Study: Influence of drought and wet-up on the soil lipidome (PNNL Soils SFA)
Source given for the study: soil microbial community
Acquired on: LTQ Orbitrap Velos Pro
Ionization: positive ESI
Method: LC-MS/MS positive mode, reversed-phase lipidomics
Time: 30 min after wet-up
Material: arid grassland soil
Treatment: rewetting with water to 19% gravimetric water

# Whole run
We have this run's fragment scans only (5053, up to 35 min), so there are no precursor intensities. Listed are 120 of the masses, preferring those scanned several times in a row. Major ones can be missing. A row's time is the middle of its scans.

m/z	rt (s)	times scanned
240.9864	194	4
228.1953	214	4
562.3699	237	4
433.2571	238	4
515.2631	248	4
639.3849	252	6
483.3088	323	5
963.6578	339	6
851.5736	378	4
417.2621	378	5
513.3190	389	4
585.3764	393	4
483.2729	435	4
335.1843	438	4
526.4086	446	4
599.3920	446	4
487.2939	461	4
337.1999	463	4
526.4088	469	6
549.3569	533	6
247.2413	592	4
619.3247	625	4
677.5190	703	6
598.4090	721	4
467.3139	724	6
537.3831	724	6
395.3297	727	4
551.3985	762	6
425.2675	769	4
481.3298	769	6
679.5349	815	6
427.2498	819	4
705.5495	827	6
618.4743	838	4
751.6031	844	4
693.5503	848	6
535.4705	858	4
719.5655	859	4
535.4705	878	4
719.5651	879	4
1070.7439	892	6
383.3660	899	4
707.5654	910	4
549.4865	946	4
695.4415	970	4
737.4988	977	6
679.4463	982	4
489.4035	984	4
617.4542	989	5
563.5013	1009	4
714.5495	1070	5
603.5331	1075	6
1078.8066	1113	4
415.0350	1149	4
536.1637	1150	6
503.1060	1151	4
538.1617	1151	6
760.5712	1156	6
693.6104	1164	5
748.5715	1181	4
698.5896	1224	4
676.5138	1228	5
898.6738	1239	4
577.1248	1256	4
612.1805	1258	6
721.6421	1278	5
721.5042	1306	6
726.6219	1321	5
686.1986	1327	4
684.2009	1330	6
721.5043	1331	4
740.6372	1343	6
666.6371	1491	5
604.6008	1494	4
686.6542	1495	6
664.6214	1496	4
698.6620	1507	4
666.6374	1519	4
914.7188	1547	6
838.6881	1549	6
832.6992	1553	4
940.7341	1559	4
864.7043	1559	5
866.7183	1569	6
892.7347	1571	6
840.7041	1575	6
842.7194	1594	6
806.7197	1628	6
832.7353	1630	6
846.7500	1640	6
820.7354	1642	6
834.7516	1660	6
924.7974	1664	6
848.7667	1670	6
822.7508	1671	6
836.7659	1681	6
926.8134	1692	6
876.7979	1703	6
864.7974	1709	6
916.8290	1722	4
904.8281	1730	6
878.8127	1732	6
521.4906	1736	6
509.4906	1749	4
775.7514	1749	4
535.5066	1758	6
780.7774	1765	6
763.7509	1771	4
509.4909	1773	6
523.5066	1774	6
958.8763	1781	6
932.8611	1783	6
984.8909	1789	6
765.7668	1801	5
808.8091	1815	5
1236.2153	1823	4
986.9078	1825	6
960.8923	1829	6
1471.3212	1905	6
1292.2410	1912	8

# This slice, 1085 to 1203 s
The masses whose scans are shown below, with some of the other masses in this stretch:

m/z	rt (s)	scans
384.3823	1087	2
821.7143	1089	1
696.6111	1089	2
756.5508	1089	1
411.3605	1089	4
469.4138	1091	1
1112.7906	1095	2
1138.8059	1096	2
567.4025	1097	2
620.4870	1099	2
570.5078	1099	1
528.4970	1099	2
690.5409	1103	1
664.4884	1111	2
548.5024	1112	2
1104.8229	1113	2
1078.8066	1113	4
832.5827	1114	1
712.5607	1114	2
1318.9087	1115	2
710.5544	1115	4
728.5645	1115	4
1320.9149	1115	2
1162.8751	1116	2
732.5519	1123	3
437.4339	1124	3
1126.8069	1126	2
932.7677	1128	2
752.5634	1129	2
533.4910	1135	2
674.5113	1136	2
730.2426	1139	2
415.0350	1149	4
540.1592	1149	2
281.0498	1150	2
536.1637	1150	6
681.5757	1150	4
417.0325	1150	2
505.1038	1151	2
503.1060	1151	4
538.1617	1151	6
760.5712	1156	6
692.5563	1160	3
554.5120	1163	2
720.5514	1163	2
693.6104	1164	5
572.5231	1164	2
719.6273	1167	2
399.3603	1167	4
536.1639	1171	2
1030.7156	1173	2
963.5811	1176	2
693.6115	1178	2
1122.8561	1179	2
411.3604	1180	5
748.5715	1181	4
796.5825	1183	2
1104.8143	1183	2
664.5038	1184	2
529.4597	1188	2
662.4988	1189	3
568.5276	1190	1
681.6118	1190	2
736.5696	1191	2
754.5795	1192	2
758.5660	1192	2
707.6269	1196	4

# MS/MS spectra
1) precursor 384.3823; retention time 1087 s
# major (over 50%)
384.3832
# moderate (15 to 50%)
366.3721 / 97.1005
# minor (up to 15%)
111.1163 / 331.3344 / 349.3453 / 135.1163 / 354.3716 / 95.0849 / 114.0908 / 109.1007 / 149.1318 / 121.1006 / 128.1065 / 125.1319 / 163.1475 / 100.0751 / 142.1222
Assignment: Composition C24H50NO2+; not identified further. Confidence 0.99.
Peak assignments: 384.3832 C24H50NO2+ (precursor); 366.3721 C24H48NO+ loss of H2O; 354.3716 C23H48NO+ loss of CH2O; 349.3453 C24H45O+ loss of H2O + NH3; 331.3344 C24H43+ loss of 2 H2O + NH3; 163.1475 C12H19+; 149.1318 C11H17+; 142.1222 C8H16NO+; 135.1163 C10H15+; 128.1065 C7H14NO+; 125.1319 C9H17+; 121.1006 C9H13+; 114.0908 C6H12NO+; 111.1163 C8H15+; 109.1007 C8H13+; 100.0751 C5H10NO+; 97.1005 C7H13+; 95.0849 C7H11+

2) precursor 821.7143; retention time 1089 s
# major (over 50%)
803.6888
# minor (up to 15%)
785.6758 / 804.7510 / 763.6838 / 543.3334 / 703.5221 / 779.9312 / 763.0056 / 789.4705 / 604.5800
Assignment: Best ion formula, uncertain: C58H93O2+. Another ion of the same compound would help confirm this. Some main peaks are unassigned, so the spectrum may be mixed.

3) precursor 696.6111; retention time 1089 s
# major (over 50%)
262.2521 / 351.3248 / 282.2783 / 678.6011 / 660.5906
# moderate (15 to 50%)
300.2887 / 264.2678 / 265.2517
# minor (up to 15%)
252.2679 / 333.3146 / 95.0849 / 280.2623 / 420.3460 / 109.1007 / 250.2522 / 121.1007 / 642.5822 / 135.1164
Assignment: A weak lead: Cer 42:2;O5, C42H81NO6, [M+H]+. Confidence 0.71.
Peak assignments: 678.6011 C42H80NO5+ loss of H2O; 660.5906 C42H78NO4+ loss of 2 H2O; 351.3248 C23H43O2+; 333.3146 C23H41O+; 300.2887 C18H38NO2+; 282.2783 C18H36NO+; 280.2623 C18H34NO+; 265.2517 C18H33O+; 264.2678 C18H34N+; 262.2521 C18H32N+; 252.2679 C17H34N+; 250.2522 C17H32N+; 135.1164 C10H15+; 121.1007 C9H13+; 109.1007 C8H13+; 95.0849 C7H11+

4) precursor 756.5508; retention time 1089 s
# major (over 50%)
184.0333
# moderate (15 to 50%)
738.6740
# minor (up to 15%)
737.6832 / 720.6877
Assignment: Best ion formula, uncertain: C42H79NO8P+. This scan alone may not settle the call.

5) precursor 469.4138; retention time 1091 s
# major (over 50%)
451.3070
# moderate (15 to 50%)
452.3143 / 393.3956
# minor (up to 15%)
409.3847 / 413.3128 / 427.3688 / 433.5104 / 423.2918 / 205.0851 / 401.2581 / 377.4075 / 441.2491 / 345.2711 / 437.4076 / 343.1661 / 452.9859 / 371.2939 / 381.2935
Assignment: Composition C31H53N2O+; not identified further. This scan alone may not settle the call. Some main peaks are unassigned, so the spectrum may be mixed.

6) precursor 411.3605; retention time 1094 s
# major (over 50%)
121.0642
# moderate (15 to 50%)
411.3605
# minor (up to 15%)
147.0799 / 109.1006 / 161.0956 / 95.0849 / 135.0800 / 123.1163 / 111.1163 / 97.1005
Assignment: Composition C29H47O+; not identified further. Confidence 1.00.
Peak assignments: 411.3605 C29H47O+ (precursor); 161.0956 C11H13O+; 147.0799 C10H11O+; 135.0800 C9H11O+; 123.1163 C9H15+; 121.0642 C8H9O+; 109.1006 C8H13+; 95.0849 C7H11+

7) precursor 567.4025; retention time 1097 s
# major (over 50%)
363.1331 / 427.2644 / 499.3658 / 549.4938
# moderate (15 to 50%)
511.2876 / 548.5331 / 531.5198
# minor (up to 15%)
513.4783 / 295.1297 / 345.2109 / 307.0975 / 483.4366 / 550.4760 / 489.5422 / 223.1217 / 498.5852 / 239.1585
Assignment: Composition C36H55O5+; not identified further. This scan alone may not settle the call. Some main peaks are unassigned, so the spectrum may be mixed.

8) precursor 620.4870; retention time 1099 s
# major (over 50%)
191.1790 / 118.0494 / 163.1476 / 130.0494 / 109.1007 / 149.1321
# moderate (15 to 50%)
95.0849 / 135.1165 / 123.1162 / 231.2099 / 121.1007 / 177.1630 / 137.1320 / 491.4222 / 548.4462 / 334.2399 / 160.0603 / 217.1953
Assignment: Likely formula C37H65NO6 ([M+H]+, ion C37H66NO6+). Confidence 0.98.
Peak assignments: 548.4462 C37H58NO2+; 491.4222 C35H55O+; 231.2099 C17H27+; 191.1790 C14H23+; 177.1630 C13H21+; 163.1476 C12H19+; 160.0603 C6H10NO4+; 149.1321 C11H17+; 137.1320 C10H17+; 135.1165 C10H15+; 130.0494 C5H8NO3+; 123.1162 C9H15+; 121.1007 C9H13+; 118.0494 C4H8NO3+; 109.1007 C8H13+; 95.0849 C7H11+

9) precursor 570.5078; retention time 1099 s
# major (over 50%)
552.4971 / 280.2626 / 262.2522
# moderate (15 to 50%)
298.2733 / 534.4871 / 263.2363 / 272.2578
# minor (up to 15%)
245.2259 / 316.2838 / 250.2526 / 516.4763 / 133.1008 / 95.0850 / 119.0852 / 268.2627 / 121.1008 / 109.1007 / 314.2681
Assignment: Likely formula C34H67NO5 ([M+H]+, ion C34H68NO5+). Confidence 0.97.
Peak assignments: 552.4971 C34H66NO4+ loss of H2O; 534.4871 C34H64NO3+ loss of 2 H2O; 516.4763 C34H62NO2+ loss of 3 H2O; 316.2838 C18H38NO3+; 298.2733 C18H36NO2+; 280.2626 C18H34NO+; 272.2578 C16H34NO2+; 268.2627 C17H34NO+; 263.2363 C18H31O+; 262.2522 C18H32N+; 250.2526 C17H32N+; 245.2259 C18H29+; 133.1008 C10H13+; 121.1008 C9H13+; 119.0852 C9H11+; 109.1007 C8H13+; 95.0850 C7H11+

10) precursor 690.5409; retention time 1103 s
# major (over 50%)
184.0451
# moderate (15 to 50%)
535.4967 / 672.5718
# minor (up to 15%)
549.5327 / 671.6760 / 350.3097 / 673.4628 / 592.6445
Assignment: Best ion formula, uncertain: C38H77NO7P+.

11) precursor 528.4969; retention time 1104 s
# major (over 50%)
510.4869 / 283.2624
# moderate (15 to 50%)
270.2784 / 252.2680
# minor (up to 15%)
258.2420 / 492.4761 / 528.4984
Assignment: A weak lead: Cer 32:0;O3, C32H65NO4, [M+H]+. Confidence 0.62.
Peak assignments: 528.4984 C32H66NO4+ (precursor); 510.4869 C32H64NO3+ loss of H2O; 492.4761 C32H62NO2+ loss of 2 H2O; 283.2624 C18H35O2+; 270.2784 C17H36NO+; 258.2420 C15H32NO2+; 252.2680 C17H34N+

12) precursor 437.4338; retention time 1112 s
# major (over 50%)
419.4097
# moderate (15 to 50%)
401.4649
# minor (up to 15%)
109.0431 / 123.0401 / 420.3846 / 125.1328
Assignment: Composition C29H57O2+; not identified further. This scan alone may not settle the call. Some main peaks are unassigned, so the spectrum may be mixed.

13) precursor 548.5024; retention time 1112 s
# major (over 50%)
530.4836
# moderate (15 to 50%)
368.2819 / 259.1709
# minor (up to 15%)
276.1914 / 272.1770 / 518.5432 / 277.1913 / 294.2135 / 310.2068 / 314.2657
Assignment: Composition C35H66NO3+; not identified further. This scan alone may not settle the call. Some main peaks are unassigned, so the spectrum may be mixed.

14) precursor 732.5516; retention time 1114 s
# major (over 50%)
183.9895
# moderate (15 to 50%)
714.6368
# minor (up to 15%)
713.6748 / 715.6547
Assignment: Best ion formula, uncertain: C40H79NO8P+. This scan alone may not settle the call. Some main peaks are unassigned, so the spectrum may be mixed.

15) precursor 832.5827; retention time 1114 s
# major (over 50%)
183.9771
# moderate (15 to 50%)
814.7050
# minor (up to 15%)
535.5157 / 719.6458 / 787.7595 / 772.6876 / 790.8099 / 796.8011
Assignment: Best ion formula, uncertain: C48H83NO8P+. This scan alone may not settle the call. Confidence 0.69.

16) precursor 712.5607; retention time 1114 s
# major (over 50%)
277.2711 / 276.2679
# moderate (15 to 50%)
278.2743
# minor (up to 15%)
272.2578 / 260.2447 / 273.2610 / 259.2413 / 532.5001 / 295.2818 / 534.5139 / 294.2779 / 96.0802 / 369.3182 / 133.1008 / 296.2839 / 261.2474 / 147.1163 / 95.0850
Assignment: Best ion formula, uncertain: C41H76NO8+. What was isolated is the M+2 isotope of that ion.

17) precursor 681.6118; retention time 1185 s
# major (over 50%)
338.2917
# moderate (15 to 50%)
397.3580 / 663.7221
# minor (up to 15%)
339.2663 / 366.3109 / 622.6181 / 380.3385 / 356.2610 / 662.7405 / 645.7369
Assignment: Tentative formulas, best first: C41H81N2O5+ 0.46. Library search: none.

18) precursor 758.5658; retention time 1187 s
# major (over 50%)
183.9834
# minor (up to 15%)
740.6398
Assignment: Best ion formula, uncertain: C42H81NO8P+. This scan alone may not settle the call. Some main peaks are unassigned, so the spectrum may be mixed.

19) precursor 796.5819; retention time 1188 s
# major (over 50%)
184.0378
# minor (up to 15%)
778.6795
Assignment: Likely formula C45H82NO8P ([M+H]+, ion C45H83NO8P+). Confidence 0.72. Likely class: Glycerophospholipids.
Peak assignments: 184.0378 C11H6NO2+

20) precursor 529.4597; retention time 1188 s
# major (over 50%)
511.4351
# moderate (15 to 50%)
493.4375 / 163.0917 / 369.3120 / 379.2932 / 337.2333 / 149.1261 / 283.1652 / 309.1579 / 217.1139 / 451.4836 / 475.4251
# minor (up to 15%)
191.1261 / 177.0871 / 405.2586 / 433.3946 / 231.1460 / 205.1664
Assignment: Composition C35H61O3+; not identified further. This scan alone may not settle the call. Some main peaks are unassigned, so the spectrum may be mixed.

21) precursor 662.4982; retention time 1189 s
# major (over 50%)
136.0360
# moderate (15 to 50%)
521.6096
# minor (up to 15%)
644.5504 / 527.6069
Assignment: Reads as inorganic or metal-containing ion. This scan alone may not settle the call. Confidence 0.78.

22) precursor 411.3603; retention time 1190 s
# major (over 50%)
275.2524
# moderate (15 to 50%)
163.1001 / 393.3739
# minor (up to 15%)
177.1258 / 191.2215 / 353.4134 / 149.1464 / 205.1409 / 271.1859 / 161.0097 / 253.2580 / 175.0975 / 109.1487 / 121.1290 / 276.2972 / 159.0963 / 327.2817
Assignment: Best ion formula, uncertain: C29H47O+. This scan alone may not settle the call. Some main peaks are unassigned, so the spectrum may be mixed.

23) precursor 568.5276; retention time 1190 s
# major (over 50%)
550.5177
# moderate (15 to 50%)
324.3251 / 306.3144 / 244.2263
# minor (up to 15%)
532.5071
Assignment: A weak lead: Cer 35:1;O3, C35H69NO4, [M+H]+. Confidence 0.56.
Peak assignments: 550.5177 C35H68NO3+ loss of H2O; 532.5071 C35H66NO2+ loss of 2 H2O; 324.3251 C21H42NO+; 306.3144 C21H40N+; 244.2263 C14H30NO2+

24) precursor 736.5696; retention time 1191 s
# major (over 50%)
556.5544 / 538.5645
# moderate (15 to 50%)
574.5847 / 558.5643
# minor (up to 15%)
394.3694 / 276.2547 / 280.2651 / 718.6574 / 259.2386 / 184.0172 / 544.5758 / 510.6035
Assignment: Composition C43H78NO8+; not identified further. Confidence 0.96. Likely class: Sphingolipids. This scan alone may not settle the call.
Peak assignments: 556.5544 C39H72O+•

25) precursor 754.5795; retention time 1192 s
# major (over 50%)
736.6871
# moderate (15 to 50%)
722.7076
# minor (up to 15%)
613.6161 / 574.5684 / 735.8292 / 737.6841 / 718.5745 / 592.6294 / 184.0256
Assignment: Best ion formula, uncertain: C43H80NO9+. Another ion of the same compound would help confirm this. Some main peaks are unassigned, so the spectrum may be mixed.

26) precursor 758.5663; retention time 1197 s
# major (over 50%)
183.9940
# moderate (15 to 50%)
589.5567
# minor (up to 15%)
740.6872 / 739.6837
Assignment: Best ion formula, uncertain: C42H81NO8P+. Confidence 0.84. Likely class: Glycerophospholipids. This scan alone may not settle the call.

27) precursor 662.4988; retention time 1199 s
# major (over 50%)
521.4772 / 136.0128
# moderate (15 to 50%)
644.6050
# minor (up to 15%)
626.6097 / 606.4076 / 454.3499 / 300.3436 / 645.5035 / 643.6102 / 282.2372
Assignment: Reads as inorganic or metal-containing ion. This scan alone may not settle the call. Confidence 0.77.

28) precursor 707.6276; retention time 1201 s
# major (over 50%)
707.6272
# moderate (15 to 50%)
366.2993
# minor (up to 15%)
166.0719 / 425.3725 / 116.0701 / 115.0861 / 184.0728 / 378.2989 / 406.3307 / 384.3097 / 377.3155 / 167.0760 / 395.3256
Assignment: By mass alone: 166.0719 C6H8N5O+, 116.0701 C5H10NO2+, 115.0861 C5H11N2O+. No confident formula. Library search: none.

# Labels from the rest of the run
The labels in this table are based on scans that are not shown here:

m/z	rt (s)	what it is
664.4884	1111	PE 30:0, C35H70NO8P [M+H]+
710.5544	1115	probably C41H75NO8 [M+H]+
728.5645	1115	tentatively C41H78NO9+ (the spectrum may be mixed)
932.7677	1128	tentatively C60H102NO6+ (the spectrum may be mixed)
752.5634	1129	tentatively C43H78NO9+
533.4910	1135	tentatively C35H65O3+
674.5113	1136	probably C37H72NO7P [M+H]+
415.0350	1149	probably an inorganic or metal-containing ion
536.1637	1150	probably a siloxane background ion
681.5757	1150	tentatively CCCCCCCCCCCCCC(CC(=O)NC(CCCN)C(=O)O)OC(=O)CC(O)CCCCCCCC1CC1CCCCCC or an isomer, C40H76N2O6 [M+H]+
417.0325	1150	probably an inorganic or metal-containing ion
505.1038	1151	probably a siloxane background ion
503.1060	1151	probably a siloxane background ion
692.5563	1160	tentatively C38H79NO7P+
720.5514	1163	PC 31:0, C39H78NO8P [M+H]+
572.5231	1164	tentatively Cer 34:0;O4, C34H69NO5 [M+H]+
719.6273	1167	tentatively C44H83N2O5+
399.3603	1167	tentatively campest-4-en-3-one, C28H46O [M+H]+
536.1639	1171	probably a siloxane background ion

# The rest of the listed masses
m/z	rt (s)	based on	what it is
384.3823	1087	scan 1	C24H50NO2+
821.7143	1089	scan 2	tentatively C58H93O2+ (the spectrum may be mixed)
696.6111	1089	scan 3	tentatively Cer 42:2;O5, C42H81NO6 [M+H]+
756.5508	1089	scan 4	tentatively C42H79NO8P+
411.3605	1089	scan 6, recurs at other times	C29H47O+ (perhaps background, or a peak's tail)
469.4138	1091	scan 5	probably C31H53N2O+ (the spectrum may be mixed)
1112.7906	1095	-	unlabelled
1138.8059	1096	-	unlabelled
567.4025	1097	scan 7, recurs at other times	probably C36H55O5+ (the spectrum may be mixed) (perhaps background, or a peak's tail)
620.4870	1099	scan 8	probably C37H65NO6 [M+H]+
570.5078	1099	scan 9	probably C34H67NO5 [M+H]+
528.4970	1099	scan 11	tentatively Cer 32:0;O3, C32H65NO4 [M+H]+
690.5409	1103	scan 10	tentatively C38H77NO7P+
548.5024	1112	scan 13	probably C35H66NO3+ (the spectrum may be mixed)
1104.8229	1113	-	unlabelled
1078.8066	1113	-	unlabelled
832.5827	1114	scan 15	tentatively C48H83NO8P+
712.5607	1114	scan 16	perhaps an isotope peak of C41H76NO8+
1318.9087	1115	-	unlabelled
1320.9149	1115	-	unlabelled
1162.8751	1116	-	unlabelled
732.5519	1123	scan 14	tentatively C40H79NO8P+ (the spectrum may be mixed)
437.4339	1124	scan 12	probably C29H57O2+ (the spectrum may be mixed)
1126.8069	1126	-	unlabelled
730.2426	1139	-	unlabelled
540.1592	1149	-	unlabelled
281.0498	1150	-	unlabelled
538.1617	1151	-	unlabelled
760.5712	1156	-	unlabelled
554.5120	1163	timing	probably [M+H-H2O]+ of the molecule that gives 572.5231 (tentatively Cer 34:0;O4)
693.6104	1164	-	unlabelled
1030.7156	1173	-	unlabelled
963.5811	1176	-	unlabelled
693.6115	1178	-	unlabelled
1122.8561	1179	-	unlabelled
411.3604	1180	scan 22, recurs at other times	tentatively C29H47O+ (the spectrum may be mixed) (perhaps background, or a peak's tail)
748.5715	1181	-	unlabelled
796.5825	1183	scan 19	probably C45H82NO8P [M+H]+
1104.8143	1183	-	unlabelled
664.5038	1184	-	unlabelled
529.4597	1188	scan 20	probably C35H61O3+ (the spectrum may be mixed)
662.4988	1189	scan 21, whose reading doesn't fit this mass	unlabelled
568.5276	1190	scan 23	tentatively Cer 35:1;O3, C35H69NO4 [M+H]+
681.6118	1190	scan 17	unlabelled
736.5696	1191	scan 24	probably C43H78NO8+
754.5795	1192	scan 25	tentatively C43H80NO9+ (the spectrum may be mixed)
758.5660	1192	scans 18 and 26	tentatively C42H81NO8P+ (the spectrum may be mixed)
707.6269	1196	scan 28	unlabelled

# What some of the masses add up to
- At 1164 s, 2 masses probably come from one molecule, tentatively Cer 34:0;O4 (C34H69NO5): 572.5231 [M+H]+ and 554.5120 [M+H-H2O]+.